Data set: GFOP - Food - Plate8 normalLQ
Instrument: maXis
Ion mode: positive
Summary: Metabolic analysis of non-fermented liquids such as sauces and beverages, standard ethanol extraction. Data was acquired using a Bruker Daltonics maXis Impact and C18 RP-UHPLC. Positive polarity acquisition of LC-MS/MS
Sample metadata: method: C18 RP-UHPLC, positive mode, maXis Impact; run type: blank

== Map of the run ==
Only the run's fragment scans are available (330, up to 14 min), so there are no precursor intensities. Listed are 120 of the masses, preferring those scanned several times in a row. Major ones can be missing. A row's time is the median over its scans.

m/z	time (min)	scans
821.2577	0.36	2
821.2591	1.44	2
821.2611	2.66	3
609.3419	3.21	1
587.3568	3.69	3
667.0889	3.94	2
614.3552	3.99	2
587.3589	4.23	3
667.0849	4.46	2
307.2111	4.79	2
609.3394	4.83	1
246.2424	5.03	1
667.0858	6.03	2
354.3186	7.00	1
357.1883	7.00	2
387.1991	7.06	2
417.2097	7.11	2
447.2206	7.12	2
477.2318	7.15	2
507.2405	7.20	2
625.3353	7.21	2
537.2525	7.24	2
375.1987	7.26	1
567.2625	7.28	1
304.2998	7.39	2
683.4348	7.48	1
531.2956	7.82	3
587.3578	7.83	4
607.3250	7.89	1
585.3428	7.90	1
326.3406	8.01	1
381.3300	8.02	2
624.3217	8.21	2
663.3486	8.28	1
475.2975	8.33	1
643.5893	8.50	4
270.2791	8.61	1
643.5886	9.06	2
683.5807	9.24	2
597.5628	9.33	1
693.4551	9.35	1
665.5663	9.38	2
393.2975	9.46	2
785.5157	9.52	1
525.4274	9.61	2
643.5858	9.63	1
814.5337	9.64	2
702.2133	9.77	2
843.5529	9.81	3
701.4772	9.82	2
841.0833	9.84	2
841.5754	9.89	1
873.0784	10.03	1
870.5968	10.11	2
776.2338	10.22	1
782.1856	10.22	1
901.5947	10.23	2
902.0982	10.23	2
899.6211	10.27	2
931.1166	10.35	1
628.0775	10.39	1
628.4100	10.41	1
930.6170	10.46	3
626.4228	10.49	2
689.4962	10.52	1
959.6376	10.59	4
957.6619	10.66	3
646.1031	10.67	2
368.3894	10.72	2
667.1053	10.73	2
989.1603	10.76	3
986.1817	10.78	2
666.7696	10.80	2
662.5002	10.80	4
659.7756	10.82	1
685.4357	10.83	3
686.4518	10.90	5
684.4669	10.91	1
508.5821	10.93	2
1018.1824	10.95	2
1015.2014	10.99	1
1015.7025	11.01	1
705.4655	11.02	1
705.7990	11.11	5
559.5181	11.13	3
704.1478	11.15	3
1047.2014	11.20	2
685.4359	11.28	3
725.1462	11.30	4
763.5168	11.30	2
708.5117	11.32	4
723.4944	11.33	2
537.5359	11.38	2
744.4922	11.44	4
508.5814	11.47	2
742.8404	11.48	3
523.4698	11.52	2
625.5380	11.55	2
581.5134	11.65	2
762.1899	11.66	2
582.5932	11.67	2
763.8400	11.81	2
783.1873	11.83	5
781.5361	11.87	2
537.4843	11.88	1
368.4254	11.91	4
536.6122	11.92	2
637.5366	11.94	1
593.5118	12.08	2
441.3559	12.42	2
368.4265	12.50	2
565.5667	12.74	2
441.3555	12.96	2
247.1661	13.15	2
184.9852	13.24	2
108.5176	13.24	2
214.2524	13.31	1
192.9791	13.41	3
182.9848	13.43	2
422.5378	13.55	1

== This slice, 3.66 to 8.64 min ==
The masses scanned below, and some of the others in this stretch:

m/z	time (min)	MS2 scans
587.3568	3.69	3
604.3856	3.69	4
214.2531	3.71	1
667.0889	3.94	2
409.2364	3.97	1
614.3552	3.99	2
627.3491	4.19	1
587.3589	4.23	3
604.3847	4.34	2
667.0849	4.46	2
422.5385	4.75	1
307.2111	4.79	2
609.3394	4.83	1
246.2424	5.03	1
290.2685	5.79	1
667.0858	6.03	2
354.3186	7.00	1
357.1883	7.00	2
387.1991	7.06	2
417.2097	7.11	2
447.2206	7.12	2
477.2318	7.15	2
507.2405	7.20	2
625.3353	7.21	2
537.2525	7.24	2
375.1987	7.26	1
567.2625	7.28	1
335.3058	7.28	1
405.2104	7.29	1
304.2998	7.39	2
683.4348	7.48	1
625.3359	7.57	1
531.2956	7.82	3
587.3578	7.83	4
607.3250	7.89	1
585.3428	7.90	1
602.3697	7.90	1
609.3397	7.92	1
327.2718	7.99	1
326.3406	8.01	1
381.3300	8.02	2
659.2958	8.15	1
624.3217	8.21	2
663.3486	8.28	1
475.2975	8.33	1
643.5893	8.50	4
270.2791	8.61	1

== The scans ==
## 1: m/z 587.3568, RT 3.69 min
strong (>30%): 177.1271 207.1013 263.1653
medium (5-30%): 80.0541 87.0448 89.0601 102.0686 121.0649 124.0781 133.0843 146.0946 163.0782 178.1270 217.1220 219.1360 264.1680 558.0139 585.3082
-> Likely formula C34H50O8 ([M+H]+, ion C34H51O8+). Estimated probability 0.92. Likely class: Benzene and substituted derivatives.

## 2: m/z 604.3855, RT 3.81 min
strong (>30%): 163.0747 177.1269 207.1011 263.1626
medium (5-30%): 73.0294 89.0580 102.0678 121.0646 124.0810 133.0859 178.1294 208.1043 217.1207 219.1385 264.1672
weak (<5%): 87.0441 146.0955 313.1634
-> [M+NH4]+ of C34H50O8: Cc1cc(CCC(=O)OCCOCCOCCOC(=O)CCc2cc(C)c(O)c(C(C)(C)C)c2)cc(C(C)(C)C)c1O, or an isomer much like it. Estimated probability 0.92. Likely class: Benzene and substituted derivatives.
Possible structures for C34H50O8 [M+NH4]+ (probability): Cc1cc(CCC(=O)OCCOCCOCCOC(=O)CCc2cc(C)c(O)c(C(C)(C)C)c2)cc(C(C)(C)C)c1O: 41%; not listed: 59%

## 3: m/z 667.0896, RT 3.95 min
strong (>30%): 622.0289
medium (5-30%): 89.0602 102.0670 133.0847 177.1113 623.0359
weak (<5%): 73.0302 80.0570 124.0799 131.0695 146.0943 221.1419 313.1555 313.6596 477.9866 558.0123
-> Ion C27H18F2N8O9P+; neutral C27H17F2N8O9P, RDBE 23; structure open.

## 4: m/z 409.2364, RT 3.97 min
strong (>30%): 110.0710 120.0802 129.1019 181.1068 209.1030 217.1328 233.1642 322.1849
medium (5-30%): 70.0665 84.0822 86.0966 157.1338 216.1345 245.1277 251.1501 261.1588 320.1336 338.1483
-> Low-mass fragments fit 157.1338 C8H17N2O+, 120.0802 C8H10N+, 110.0710 C5H8N3+, 86.0966 C5H12N+. No formula scored well. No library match.

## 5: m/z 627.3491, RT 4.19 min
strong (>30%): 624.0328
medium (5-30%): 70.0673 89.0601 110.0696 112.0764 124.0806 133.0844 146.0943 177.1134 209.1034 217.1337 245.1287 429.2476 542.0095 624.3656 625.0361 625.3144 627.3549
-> Low-mass fragments fit 112.0764 C6H10NO+, 89.0601 C4H9O2+. No formula scored well. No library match.

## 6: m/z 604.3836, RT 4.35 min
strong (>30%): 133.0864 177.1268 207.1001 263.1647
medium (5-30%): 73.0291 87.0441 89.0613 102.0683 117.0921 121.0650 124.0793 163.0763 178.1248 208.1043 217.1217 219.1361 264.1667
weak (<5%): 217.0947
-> [M+NH4]+ of C34H50O8: Cc1cc(CCC(=O)OCCOCCOCCOC(=O)CCc2cc(C)c(O)c(C(C)(C)C)c2)cc(C(C)(C)C)c1O, or an isomer much like it. Estimated probability 0.91.
Possible structures for C34H50O8 [M+NH4]+ (probability): Cc1cc(CCC(=O)OCCOCCOCCOC(=O)CCc2cc(C)c(O)c(C(C)(C)C)c2)cc(C(C)(C)C)c1O: 41%; not listed: 59%

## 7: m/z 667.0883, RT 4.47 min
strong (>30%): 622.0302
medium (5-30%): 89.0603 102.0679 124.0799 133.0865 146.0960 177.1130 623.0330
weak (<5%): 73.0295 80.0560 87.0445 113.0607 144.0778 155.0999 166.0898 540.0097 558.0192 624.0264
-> Neutral losses: C2H7N to 622.0302. Low-mass fragments fit 146.0960 C10H12N+, 133.0865 C6H13O3+, 89.0603 C4H9O2+. No formula scored well. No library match.

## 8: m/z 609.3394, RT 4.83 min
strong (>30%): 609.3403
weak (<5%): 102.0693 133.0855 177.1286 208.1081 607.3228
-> Tentative composition C34H50NaO8+.

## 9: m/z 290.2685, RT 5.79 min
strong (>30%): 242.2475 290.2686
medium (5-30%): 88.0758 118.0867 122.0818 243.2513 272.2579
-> Likely formula C16H35NO3 ([M+H]+, ion C16H36NO3+). Estimated probability 0.81. Likely class: Organonitrogen compounds.
Possible structures for C16H35NO3 [M+H]+ (probability): N,N-bis(2-hydroxyethyl)dodecan-1-amine oxide, CCCCCCCCCCCC[N+]([O-])(CCO)CCO: 46%; not listed: 54%

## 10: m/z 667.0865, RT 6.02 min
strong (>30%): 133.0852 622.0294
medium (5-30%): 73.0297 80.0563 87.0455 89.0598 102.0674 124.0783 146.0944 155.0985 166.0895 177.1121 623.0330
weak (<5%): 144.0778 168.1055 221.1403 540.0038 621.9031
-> Neutral losses: C2H7N to 622.0294. Low-mass fragments fit 89.0598 C4H9O2+. No formula scored well. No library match.

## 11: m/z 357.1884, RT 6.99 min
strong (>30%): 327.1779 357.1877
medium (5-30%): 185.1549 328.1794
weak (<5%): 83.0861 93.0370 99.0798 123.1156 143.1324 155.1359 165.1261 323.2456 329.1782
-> Neutral losses: CH2O to 327.1779. Formula candidates: C22H29O2S+ 0.55. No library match.

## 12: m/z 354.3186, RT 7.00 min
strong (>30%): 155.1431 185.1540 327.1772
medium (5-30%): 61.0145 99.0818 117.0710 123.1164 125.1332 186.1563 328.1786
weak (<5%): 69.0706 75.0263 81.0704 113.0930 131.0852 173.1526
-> Low-mass fragments fit 125.1332 C9H17+, 123.1164 C9H15+. No formula scored well. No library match.

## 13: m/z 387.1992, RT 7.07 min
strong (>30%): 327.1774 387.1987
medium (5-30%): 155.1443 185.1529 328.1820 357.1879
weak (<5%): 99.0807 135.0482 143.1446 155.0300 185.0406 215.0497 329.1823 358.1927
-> Neutral losses: CH2O to 357.1879, C2H4O2 to 327.1774. No formula scored well. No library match.

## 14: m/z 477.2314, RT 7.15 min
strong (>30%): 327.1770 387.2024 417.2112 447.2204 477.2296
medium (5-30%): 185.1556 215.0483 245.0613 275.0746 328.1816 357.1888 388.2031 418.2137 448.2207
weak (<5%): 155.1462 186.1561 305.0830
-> Neutral losses: CH2O to 447.2204, C2H4O2 to 417.2112. Tentative composition C20H38NaO11+. Estimated probability 0.66.

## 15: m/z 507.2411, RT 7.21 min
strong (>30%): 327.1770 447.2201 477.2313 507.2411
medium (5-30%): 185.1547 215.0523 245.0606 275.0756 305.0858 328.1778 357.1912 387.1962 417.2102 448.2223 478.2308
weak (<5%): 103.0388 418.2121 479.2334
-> Neutral losses: CH2O to 477.2313, C2H4O2 to 447.2201, C6H12O6 to 327.1770. Low-mass fragments fit 103.0388 C4H7O3+. No formula scored well. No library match.

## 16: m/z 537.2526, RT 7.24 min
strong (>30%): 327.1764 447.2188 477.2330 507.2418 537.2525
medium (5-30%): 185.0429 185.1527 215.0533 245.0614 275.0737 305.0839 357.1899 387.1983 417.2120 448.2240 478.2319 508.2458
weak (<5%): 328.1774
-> Neutral losses: CH2O to 507.2418, C2H4O2 to 477.2330, C6H12O6 to 357.1899. Tentative composition C22H42NaO13+. Estimated probability 0.51.

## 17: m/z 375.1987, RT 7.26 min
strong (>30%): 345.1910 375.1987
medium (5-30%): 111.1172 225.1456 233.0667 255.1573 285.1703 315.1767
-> Neutral losses: C2H4O2 to 315.1767. Likely formula C16H32O8 ([M+Na]+, ion C16H32NaO8+). Estimated probability 0.88.

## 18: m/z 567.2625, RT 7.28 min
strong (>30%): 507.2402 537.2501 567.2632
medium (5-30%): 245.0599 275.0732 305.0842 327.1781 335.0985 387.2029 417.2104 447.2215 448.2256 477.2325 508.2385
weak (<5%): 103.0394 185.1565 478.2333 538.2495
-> Neutral losses: CH2O to 537.2501, C2H4O2 to 507.2402. Low-mass fragments fit 103.0394 C4H7O3+. No formula scored well. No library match.

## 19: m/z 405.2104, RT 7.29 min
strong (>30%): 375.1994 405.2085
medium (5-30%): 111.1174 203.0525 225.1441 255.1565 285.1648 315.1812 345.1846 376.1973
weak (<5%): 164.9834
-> Neutral losses: CH2O to 375.1994. Low-mass fragments fit 111.1174 C8H15+. No formula scored well. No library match.

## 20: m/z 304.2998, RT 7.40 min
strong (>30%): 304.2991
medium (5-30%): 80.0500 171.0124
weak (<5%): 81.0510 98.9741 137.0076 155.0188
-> Ion formula C21H38N+; adduct and structure open. Estimated probability 0.99. Likely class: Pyridines and derivatives.

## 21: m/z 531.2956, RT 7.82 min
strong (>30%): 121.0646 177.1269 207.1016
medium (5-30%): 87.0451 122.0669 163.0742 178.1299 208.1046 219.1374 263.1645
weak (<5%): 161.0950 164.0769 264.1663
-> [M+H]+ of C30H42O8, probably Cc1cc(CCC(=O)OCCOCCOCCOC(=O)CCc2cc(C)c(O)c(C(C)(C)C)c2)ccc1O. Estimated probability 0.70. Likely class: Benzene and substituted derivatives.
Possible structures for C30H42O8 [M+H]+ (probability): Cc1cc(CCC(=O)OCCOCCOCCOC(=O)CCc2cc(C)c(O)c(C(C)(C)C)c2)ccc1O: 70%; not listed: 30%

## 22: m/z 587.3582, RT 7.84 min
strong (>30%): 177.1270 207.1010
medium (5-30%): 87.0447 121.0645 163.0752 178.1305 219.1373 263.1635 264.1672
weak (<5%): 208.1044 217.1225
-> Likely formula C34H50O8 ([M+H]+, ion C34H51O8+). Estimated probability 0.95. Likely class: Benzene and substituted derivatives.

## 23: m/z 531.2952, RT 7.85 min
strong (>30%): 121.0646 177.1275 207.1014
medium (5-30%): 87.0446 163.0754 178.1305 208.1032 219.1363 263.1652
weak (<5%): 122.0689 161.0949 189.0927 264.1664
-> [M+H]+ of C30H42O8, probably Cc1cc(CCC(=O)OCCOCCOCCOC(=O)CCc2cc(C)c(O)c(C(C)(C)C)c2)ccc1O. Estimated probability 0.70.
Possible structures for C30H42O8 [M+H]+ (probability): Cc1cc(CCC(=O)OCCOCCOCCOC(=O)CCc2cc(C)c(O)c(C(C)(C)C)c2)ccc1O: 70%; not listed: 30%

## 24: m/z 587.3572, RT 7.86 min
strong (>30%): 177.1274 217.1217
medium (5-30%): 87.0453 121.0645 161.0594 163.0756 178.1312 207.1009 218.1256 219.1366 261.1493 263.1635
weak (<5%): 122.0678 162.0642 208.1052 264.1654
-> Tentatively Cc1cc(CCC(=O)OCCOCCOCCOC(=O)CCc2cc(C)c(O)c(C(C)(C)C)c2)cc(C(C)(C)C)c1O or a related isomer (C34H50O8, [M+H]+). Another ion of the same compound would help confirm this. Estimated probability 0.54.

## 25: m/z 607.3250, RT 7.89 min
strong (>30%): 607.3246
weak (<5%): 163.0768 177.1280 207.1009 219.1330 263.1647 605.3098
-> Likely formula C34H48O8 ([M+Na]+, ion C34H48NaO8+). Estimated probability 0.73.

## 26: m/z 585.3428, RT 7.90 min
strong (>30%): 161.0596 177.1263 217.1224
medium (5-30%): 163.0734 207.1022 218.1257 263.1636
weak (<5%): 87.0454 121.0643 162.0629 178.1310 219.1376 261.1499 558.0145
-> Comes out with scan 25, and together they fit one molecule, C34H48O8, as [M+Na]+ there and [M+H]+ here. The ion is then C34H49O8+.
Possible structures for C34H48O8 [M+H]+ (probability): Cc1cc(C=CC(=O)OCCOCCOCCOC(=O)CCc2cc(C)c(O)c(C(C)(C)C)c2)cc(C(C)(C)C)c1O (in silico): 19%; not listed: 81%

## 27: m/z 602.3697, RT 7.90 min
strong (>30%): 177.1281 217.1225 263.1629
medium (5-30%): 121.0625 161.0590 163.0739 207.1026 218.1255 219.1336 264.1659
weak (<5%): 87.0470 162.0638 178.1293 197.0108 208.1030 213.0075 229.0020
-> Comes out with scan 25, and the two masses fit one molecule, C34H48O8, as [M+Na]+ there and [M+NH4]+ here. Tentatively Cc1cc(CCC(=O)OCCOCCOCCOC(=O)CCc2cc(C)c3c(c2)C(C)(C)C3O)cc(C(C)(C)C)c1O or a related isomer (C34H48O8, [M+NH4]+). Estimated probability 0.51.

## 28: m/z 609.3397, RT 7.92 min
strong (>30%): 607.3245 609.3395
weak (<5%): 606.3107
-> Tentative composition C34H50NaO8+. Another ion of the same compound would help confirm this.

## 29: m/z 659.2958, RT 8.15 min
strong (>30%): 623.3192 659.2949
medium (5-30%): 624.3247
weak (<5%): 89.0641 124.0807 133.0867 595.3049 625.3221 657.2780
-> Neutral losses: HCl to 623.3192. Low-mass fragments fit 133.0867 C6H13O3+. No formula scored well. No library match.

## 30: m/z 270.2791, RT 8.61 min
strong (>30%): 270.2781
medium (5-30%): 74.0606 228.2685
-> Neutral losses: C2H2O to 228.2685. Ion formula C17H36NO+; adduct and structure open. Estimated probability 1.00.
Possible structures for C17H35NO [M+H]+ (probability): Capsi-amide, CC(=O)NCCCCCCCCCCCCC(C)C: 13%; N-methyl-N-tetradecylacetamide, CCCCCCCCCCCCCCN(C)C(C)=O: 7%; not listed: 80%

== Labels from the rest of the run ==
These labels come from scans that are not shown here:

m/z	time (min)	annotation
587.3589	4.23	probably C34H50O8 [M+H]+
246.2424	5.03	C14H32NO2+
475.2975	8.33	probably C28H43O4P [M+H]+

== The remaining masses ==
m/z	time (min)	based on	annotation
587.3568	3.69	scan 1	probably C34H50O8 [M+H]+
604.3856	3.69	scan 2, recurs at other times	Cc1cc(CCC(=O)OCCOCCOCCOC(=O)CCc2cc(C)c(O)c(C(C)(C)C)c2)cc(C(C)(C)C)c1O or an isomer, C34H50O8 [M+NH4]+, usually a lab contaminant (perhaps background, or a peak's tail)
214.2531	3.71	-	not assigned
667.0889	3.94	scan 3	C27H18F2N8O9P+
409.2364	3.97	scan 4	not assigned
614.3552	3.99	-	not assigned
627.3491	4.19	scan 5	not assigned
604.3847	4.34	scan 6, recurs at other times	Cc1cc(CCC(=O)OCCOCCOCCOC(=O)CCc2cc(C)c(O)c(C(C)(C)C)c2)cc(C(C)(C)C)c1O or an isomer, C34H50O8 [M+NH4]+, usually a lab contaminant (perhaps background, or a peak's tail)
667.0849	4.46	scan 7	not assigned
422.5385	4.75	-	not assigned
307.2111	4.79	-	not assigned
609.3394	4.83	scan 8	tentatively C34H50NaO8+
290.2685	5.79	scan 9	probably C16H35NO3 [M+H]+
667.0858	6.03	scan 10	not assigned
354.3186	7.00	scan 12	not assigned
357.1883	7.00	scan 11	not assigned
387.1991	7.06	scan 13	not assigned
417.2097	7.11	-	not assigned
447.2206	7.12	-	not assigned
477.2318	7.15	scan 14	tentatively C20H38NaO11+
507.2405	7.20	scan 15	not assigned
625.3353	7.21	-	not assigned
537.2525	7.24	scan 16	tentatively C22H42NaO13+
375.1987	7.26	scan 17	probably C16H32O8 [M+Na]+
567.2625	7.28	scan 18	not assigned
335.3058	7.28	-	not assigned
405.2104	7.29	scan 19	not assigned
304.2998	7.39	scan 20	C21H38N+
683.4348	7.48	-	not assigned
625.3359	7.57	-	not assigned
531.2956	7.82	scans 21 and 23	likely Cc1cc(CCC(=O)OCCOCCOCCOC(=O)CCc2cc(C)c(O)c(C(C)(C)C)c2)ccc1O, C30H42O8 [M+H]+, usually a lab contaminant
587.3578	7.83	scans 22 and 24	tentatively Cc1cc(CCC(=O)OCCOCCOCCOC(=O)CCc2cc(C)c(O)c(C(C)(C)C)c2)cc(C(C)(C)C)c1O or an isomer, C34H50O8 [M+H]+, usually a lab contaminant
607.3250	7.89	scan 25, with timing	probably [M+Na]+ of the molecule that gives 602.3697 (C34H48O8), usually a lab contaminant
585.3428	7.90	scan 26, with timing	probably [M+H]+ of the molecule that gives 602.3697 (C34H48O8), usually a lab contaminant
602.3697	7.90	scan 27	tentatively Cc1cc(CCC(=O)OCCOCCOCCOC(=O)CCc2cc(C)c3c(c2)C(C)(C)C3O)cc(C(C)(C)C)c1O or an isomer, C34H48O8 [M+NH4]+, usually a lab contaminant
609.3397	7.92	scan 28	tentatively C34H50NaO8+
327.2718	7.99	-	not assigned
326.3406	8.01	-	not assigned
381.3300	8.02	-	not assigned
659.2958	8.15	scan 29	not assigned
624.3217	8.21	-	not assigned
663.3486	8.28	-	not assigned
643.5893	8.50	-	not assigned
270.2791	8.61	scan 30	C17H36NO+

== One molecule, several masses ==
- At 7.90 min, 3 masses probably come from one molecule, tentatively Cc1cc(CCC(=O)OCCOCCOCCOC(=O)CCc2cc(C)c3c(c2)C(C)(C)C3O)cc(C(C)(C)C)c1O or an isomer (C34H48O8), usually a lab contaminant: 602.3697 [M+NH4]+, 585.3428 [M+H]+ and 607.3250 [M+Na]+.